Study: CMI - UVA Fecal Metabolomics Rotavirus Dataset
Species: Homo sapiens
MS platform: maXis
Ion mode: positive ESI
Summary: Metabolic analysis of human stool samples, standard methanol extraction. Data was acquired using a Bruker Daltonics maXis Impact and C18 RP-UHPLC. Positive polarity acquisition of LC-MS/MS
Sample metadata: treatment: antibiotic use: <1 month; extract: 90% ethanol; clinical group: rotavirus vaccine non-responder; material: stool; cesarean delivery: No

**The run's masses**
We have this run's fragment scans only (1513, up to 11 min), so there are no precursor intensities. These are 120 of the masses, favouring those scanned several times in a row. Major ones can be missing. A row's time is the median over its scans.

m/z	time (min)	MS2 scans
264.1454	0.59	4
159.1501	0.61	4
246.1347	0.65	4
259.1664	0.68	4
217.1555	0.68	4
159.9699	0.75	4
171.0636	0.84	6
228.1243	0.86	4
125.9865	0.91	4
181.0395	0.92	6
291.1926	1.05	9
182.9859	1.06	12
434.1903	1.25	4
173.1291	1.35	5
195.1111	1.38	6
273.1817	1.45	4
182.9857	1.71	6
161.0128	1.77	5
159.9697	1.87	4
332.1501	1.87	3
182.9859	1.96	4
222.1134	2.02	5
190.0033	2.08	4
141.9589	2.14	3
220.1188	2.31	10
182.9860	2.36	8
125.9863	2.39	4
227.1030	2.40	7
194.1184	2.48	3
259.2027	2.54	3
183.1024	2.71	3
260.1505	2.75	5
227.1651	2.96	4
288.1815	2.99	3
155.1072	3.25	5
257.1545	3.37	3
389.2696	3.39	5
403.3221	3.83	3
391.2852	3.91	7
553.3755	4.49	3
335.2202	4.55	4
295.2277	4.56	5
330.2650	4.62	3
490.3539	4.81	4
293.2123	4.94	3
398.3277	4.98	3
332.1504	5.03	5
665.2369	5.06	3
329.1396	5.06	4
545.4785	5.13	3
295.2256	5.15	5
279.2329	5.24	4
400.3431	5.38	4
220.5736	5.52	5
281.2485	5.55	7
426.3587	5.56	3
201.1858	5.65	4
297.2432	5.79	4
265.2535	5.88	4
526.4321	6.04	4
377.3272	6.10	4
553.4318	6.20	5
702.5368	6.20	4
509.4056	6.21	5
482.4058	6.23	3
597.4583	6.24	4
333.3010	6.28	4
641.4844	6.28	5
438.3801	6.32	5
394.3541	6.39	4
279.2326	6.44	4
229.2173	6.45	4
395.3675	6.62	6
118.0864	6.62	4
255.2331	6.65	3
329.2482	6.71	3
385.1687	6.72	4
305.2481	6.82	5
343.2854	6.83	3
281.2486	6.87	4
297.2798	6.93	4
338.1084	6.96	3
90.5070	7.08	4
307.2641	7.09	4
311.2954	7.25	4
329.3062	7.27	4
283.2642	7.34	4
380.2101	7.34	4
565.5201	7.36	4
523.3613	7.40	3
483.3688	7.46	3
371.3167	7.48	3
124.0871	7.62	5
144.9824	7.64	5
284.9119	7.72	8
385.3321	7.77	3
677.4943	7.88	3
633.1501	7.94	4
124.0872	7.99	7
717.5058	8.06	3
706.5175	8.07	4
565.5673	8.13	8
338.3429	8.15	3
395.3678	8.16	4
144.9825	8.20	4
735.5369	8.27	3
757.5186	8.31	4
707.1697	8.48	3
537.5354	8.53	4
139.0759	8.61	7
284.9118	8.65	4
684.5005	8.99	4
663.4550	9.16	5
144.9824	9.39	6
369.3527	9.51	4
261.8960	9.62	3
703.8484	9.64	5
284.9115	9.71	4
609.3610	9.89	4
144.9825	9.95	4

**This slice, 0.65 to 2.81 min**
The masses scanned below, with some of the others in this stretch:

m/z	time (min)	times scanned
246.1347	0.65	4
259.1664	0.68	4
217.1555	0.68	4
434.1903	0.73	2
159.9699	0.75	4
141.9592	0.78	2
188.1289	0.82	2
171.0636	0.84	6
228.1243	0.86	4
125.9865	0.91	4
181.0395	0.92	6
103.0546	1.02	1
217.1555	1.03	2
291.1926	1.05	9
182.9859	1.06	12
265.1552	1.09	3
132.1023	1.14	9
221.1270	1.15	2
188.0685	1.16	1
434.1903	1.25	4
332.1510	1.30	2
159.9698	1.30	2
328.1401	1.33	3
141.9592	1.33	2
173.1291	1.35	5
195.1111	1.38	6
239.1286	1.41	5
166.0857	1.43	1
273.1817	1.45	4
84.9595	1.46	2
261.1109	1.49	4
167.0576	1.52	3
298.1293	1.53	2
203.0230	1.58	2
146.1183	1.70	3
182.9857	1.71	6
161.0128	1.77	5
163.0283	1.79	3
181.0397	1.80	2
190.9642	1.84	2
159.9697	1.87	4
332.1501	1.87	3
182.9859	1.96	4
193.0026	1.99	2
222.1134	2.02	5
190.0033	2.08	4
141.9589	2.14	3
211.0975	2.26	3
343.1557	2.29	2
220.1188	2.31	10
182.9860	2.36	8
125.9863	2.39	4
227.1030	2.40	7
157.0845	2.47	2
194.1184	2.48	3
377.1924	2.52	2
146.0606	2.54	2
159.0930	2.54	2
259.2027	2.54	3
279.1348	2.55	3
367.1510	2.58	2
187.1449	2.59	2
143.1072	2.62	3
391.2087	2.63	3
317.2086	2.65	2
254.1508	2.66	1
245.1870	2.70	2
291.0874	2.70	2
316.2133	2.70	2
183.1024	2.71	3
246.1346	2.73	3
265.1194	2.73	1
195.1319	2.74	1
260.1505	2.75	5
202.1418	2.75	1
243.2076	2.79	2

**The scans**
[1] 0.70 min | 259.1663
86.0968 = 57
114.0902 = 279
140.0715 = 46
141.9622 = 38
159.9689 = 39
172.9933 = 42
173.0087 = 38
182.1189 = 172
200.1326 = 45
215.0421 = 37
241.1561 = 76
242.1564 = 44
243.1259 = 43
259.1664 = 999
Precursor loses H2O to 241.1561. Ion C12H23N2O4+, likely [M+H]+ of C12H22N2O4; structure open.

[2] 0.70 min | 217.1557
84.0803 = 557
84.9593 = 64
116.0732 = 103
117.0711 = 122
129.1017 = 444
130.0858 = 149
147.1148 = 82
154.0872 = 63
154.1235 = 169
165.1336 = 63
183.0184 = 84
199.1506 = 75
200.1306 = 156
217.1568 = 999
Low-mass fragments fit 154.1235 C9H16NO+. No formula scored well. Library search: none.

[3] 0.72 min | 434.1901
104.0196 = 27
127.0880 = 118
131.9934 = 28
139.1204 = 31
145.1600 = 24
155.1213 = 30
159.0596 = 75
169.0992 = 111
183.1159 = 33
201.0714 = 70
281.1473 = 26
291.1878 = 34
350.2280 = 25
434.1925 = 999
No formula scored well. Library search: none.

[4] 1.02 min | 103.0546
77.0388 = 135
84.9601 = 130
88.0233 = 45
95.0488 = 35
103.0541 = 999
Tentative composition C8H7+. This scan alone may not settle the call.

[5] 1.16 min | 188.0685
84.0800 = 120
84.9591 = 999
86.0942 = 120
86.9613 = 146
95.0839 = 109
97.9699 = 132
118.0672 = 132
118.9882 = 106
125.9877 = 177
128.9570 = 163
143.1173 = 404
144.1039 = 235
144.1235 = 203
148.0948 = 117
Tentative composition C9H11NNaO2+. This ion alone may not settle the call. Some main peaks are unassigned, so the spectrum may be mixed.

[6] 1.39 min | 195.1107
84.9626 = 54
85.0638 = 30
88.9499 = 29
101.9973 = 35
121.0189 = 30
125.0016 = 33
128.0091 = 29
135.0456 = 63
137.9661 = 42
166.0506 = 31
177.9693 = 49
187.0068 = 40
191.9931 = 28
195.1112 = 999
Tentative composition C8H16N2NaO2+. This ion alone may not settle the call.

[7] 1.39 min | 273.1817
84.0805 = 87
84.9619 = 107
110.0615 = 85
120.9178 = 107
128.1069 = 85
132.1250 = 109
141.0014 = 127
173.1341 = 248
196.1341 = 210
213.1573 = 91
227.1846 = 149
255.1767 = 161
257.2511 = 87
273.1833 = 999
Low-mass fragments fit 84.0805 C5H10N+. No formula scored well. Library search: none.

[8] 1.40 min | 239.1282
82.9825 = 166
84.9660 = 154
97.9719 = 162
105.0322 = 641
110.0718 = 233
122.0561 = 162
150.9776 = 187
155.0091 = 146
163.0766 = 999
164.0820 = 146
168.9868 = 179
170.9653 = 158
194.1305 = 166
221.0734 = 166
Tentative composition C13H19O4+. Some main peaks are unassigned, so the spectrum may be mixed.

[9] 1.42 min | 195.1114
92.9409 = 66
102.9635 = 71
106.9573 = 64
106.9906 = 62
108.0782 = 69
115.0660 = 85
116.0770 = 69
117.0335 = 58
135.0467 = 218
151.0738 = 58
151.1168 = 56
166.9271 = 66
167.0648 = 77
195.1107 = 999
Tentative composition C8H16N2NaO2+. This ion alone may not settle the call.

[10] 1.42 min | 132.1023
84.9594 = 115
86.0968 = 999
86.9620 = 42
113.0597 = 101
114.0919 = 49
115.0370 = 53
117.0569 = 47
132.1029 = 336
Precursor loses CH2O2 to 86.0968. [M+H]+ of C6H13NO2; a weak lead is Leucine, CC(C)CC(N)C(=O)O or something close to it. This scan alone may not settle the call. (p = 0.57)

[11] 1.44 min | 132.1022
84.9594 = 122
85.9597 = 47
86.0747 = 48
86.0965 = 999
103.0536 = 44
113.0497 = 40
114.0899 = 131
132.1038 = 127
Precursor loses CH2O2 to 86.0965. Ion C6H14NO2+, likely [M+H]+ of C6H13NO2; structure open. This scan alone may not settle the call. (p = 0.88).
Candidates for C6H13NO2 [M+H]+, with the chance of each: 15% Leucine, CC(C)CC(N)C(=O)O | 4% Isoleucine, CCC(C)C(N)C(=O)O | 3% N-Methylvaline, CNC(C(=O)O)C(C)C | 78% something else

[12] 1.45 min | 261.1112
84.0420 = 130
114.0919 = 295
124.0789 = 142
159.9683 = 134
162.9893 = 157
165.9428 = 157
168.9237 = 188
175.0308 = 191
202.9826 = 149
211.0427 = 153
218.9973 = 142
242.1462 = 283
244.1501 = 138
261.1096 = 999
Tentative composition C13H18NaO4+. This ion alone may not settle the call. Some main peaks are unassigned, so the spectrum may be mixed.

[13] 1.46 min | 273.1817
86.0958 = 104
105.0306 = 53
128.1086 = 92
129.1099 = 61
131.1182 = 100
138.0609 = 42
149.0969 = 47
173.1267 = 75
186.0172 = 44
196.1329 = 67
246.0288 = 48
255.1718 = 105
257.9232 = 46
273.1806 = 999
Precursor loses H2O to 255.1718. Tentative composition C13H25N2O4+.

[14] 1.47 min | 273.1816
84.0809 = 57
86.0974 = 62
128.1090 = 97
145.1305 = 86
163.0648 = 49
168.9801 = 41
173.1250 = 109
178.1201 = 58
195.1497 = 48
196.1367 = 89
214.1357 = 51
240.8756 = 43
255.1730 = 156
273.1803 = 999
Low-mass fragments fit 84.0809 C5H10N+. No formula scored well. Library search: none.

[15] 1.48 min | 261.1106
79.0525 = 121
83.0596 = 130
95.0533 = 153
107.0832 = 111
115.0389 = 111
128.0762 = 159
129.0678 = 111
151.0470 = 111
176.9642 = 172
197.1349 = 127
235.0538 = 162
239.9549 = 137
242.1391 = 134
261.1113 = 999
Precursor loses C5H8O4 to 129.0678. Tentative composition C13H18NaO4+. This ion alone may not settle the call. Some main peaks are unassigned, so the spectrum may be mixed.

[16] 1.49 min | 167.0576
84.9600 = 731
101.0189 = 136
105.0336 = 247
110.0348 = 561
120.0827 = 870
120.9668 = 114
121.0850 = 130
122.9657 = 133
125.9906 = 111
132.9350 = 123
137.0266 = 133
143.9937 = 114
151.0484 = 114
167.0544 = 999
Low-mass fragments fit 110.0348 C4H4N3O+. No formula scored well. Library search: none.

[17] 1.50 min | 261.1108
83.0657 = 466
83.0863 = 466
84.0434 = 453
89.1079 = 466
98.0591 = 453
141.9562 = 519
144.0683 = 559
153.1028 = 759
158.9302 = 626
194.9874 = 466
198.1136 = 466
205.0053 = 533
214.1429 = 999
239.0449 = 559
Low-mass fragments fit 153.1028 C8H13N2O+, 89.1079 C4H13N2+, 83.0863 C6H11+. No formula scored well. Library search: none.

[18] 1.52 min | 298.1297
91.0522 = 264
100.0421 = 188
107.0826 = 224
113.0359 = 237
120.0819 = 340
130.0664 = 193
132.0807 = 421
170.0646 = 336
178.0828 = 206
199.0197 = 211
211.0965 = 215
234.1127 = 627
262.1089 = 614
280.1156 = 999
Precursor loses 2 H2O to 262.1089, CH2O2 + H2O to 234.1127. Assigned ions: 262.1089 C14H16NO4+, 234.1127 C13H16NO3+, 211.0965 C11H15O4+, 132.0807 C9H10N+, 130.0664 C9H8N+, 120.0819 C8H10N+. Ion formula C14H20NO6+; adduct and structure open.

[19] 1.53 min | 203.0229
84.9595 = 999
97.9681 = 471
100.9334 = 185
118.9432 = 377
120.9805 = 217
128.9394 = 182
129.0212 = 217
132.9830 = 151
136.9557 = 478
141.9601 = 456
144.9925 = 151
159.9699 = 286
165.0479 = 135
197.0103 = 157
Likely inorganic or metal-containing ion. (p = 0.65)

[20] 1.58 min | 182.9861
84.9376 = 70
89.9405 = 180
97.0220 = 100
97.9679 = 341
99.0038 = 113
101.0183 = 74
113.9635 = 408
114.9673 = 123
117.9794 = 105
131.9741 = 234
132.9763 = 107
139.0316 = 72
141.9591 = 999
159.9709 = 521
Likely inorganic or metal-containing ion. (p = 0.65)

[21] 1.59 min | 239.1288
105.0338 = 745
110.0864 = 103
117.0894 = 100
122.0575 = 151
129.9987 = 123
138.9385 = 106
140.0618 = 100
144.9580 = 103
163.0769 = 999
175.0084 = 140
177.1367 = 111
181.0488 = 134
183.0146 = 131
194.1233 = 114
Ion formula C13H19O4+; adduct and structure open. This scan alone may not settle the call.

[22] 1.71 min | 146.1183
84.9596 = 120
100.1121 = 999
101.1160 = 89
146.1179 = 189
Precursor loses CH2O2 to 100.1121. Low-mass fragments fit 100.1121 C6H14N+. Ranked ion formulas (unconfirmed): C7H16NO2+ 0.88. The first would be C7H15NO2 as [M+H]+. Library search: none.

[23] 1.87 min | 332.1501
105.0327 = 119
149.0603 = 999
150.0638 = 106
Ion formula C18H22NO5+; adduct and structure open. This ion alone may not settle the call. (p = 0.92)

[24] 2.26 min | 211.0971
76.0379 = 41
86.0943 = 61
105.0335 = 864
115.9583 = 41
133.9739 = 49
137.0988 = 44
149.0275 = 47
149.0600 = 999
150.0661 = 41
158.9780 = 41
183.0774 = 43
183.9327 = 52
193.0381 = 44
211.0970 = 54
Ion C11H15O4+, likely [M+H]+ of C11H14O4; structure open. (p = 0.90). Class: Benzene and substituted derivatives.
Candidates for C11H14O4 [M+H]+, with the chance of each: 39% 2-(2-Hydroxyethoxy)ethyl benzoate, O=C(OCCOCCO)c1ccccc1 | 6% 2-(methoxymethoxy)ethyl benzoate, COCOCCOC(=O)c1ccccc1 | 55% something else

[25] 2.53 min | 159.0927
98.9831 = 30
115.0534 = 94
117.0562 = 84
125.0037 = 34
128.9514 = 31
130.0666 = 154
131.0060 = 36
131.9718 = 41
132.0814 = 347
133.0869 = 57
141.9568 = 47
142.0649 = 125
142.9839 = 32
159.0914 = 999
Precursor loses NH3 to 142.0649, HCN to 132.0814. Ion formula C10H11N2+; adduct and structure open. This scan alone may not settle the call.

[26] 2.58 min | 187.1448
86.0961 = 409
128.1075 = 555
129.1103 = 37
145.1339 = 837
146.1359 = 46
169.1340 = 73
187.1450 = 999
Assigned product ions: 145.1339 C7H17N2O+, 128.1075 C7H14NO+, 86.0961 C5H12N+. N-(5-acetamidopentyl)acetamide, CC(=O)NCCCCCNC(C)=O; C9H18N2O2, [M+H]+. No standard was run. (p = 1.00).
Candidates for C9H18N2O2 [M+H]+, with the chance of each: 100% N-(5-acetamidopentyl)acetamide, CC(=O)NCCCCCNC(C)=O | 0% something else

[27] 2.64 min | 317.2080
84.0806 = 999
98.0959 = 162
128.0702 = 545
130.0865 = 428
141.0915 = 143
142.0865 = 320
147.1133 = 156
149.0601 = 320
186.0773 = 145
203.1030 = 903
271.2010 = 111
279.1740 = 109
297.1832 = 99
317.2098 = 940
Ion C15H29N2O5+, likely [M+H]+ of C15H28N2O5; structure open. (p = 0.83)

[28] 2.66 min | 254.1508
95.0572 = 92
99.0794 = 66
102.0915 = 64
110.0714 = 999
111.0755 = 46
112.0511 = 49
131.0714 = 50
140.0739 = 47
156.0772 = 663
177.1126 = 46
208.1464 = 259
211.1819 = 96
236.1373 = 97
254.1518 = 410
[M+H]+ of C12H19N3O3; probably 2-(hexanoylamino)-3-(1H-imidazol-5-yl)propanoic acid, CCCCCC(=O)NC(Cc1cnc[nH]1)C(=O)O or a near isomer. (p = 0.86).
Candidates for C12H19N3O3 [M+H]+, with the chance of each: 35% 2-(hexanoylamino)-3-(1H-imidazol-5-yl)propanoic acid, CCCCCC(=O)NC(Cc1cnc[nH]1)C(=O)O | 4% His-C6:0, CCCCCC(=O)NC(Cc1ncc[nH]1)C(=O)O | 61% something else

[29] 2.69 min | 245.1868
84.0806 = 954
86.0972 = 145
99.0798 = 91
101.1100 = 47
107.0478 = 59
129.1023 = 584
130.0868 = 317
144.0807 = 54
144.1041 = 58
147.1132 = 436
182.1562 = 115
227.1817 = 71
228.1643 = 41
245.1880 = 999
[M+H]+ of C12H24N2O3; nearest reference CCCCCC(=O)NC(CCCCN)C(=O)O, or a close isomer.

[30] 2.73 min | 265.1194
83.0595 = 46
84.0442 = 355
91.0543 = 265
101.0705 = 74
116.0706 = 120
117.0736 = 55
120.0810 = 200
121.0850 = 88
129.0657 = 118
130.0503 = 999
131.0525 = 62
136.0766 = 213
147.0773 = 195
Level 3: C13H16N2O4 | [M+H]+ | Phenylacetylglutamine or isomer | NC(=O)CCC(NC(=O)Cc1ccccc1)C(=O)O

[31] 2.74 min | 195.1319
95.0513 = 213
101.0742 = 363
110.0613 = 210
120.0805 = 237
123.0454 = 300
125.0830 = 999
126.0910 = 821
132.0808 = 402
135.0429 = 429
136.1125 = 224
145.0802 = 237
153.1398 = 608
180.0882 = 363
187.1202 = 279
No formula scored well. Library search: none.

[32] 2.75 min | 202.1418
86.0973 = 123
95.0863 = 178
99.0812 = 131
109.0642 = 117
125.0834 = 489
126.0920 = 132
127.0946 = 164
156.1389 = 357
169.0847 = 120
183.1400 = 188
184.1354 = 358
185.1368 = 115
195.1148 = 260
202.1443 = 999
Low-mass fragments fit 126.0920 C7H12NO+. No formula scored well. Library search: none.

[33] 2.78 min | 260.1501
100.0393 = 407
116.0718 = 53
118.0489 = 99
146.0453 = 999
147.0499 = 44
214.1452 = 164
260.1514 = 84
Fragment formulas: 214.1452 C11H20NO3+, 146.0453 C5H8NO4+, 116.0718 C5H10NO2+, 100.0393 C4H6NO2+. Ion C12H22NO5+, likely [M+H]+ of C12H21NO5; structure open. (p = 0.99).
Candidates for C12H21NO5 [M+H]+, with the chance of each: 20% CCCCCC(=O)CC(NC(C)C(=O)O)C(=O)O (in silico) | 80% something else

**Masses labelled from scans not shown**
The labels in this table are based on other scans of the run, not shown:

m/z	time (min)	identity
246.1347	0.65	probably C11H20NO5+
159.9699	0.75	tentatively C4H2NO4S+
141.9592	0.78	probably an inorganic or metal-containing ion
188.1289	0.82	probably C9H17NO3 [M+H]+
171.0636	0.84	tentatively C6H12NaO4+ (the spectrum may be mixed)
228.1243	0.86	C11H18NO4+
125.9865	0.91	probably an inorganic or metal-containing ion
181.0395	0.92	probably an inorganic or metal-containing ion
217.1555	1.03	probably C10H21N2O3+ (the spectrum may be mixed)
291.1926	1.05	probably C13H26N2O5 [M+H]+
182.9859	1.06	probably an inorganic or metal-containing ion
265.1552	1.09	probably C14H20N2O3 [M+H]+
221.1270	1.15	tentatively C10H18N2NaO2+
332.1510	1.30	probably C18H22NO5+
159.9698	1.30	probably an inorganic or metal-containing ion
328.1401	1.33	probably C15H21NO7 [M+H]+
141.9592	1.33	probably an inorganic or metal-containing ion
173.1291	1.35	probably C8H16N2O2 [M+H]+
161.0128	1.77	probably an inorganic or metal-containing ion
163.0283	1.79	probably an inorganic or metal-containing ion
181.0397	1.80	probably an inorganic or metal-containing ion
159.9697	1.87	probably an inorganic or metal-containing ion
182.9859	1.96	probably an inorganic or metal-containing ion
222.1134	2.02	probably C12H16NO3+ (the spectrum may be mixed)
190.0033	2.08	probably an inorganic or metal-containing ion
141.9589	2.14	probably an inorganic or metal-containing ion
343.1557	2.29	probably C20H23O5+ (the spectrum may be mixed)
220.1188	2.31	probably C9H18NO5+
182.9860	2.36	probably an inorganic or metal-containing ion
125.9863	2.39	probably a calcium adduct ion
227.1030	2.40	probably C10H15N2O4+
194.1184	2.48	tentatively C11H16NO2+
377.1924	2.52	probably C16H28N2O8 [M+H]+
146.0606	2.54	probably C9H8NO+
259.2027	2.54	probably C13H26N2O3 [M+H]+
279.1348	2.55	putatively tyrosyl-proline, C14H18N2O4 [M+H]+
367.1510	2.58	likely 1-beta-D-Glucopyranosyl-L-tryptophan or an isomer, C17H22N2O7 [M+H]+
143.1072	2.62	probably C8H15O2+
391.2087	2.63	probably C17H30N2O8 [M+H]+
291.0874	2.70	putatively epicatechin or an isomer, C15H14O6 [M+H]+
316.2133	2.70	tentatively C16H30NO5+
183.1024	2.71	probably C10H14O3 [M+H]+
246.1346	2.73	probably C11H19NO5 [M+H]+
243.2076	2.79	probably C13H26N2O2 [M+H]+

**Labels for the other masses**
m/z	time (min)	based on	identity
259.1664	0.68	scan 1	probably C12H22N2O4 [M+H]+
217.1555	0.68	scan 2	unassigned
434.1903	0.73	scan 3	unassigned
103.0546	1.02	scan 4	tentatively C8H7+
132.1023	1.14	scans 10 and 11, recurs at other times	tentatively Leucine or an isomer, C6H13NO2 [M+H]+ (perhaps background, or a peak's tail)
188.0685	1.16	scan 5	tentatively C9H11NNaO2+ (the spectrum may be mixed)
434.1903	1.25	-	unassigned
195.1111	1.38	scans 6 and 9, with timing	probably [M+Na]+ of the molecule that gives 173.1291 (C8H16N2O2)
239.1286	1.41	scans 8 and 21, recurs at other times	tentatively C13H19O4+ (the spectrum may be mixed) (perhaps background, or a peak's tail)
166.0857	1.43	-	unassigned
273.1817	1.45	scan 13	tentatively C13H25N2O4+
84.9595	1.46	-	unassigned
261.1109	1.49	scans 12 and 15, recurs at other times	tentatively C13H18NaO4+ (the spectrum may be mixed) (perhaps background, or a peak's tail)
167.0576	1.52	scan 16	unassigned
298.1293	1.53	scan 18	probably C14H20NO6+
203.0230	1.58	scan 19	probably an inorganic or metal-containing ion
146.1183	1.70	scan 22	unassigned
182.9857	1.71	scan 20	probably an inorganic or metal-containing ion
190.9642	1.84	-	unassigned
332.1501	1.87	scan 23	probably C18H22NO5+
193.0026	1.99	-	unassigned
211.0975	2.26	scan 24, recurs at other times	probably C11H14O4 [M+H]+ (perhaps background, or a peak's tail)
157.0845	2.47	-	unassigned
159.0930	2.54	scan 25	probably C10H11N2+
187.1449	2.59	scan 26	N-(5-acetamidopentyl)acetamide, C9H18N2O2 [M+H]+
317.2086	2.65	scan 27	probably C15H28N2O5 [M+H]+
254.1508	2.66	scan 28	likely 2-(hexanoylamino)-3-(1H-imidazol-5-yl)propanoic acid or an isomer, C12H19N3O3 [M+H]+
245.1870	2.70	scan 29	tentatively CCCCCC(=O)NC(CCCCN)C(=O)O or an isomer, C12H24N2O3 [M+H]+
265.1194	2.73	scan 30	tentatively Phenylacetylglutamine or an isomer, C13H16N2O4 [M+H]+
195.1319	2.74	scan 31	unassigned
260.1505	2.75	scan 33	probably C12H21NO5 [M+H]+
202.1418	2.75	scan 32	unassigned

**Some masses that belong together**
- At 1.35 min, 2 masses probably come from one molecule, C8H16N2O2: 173.1291 [M+H]+ and 195.1111 [M+Na]+.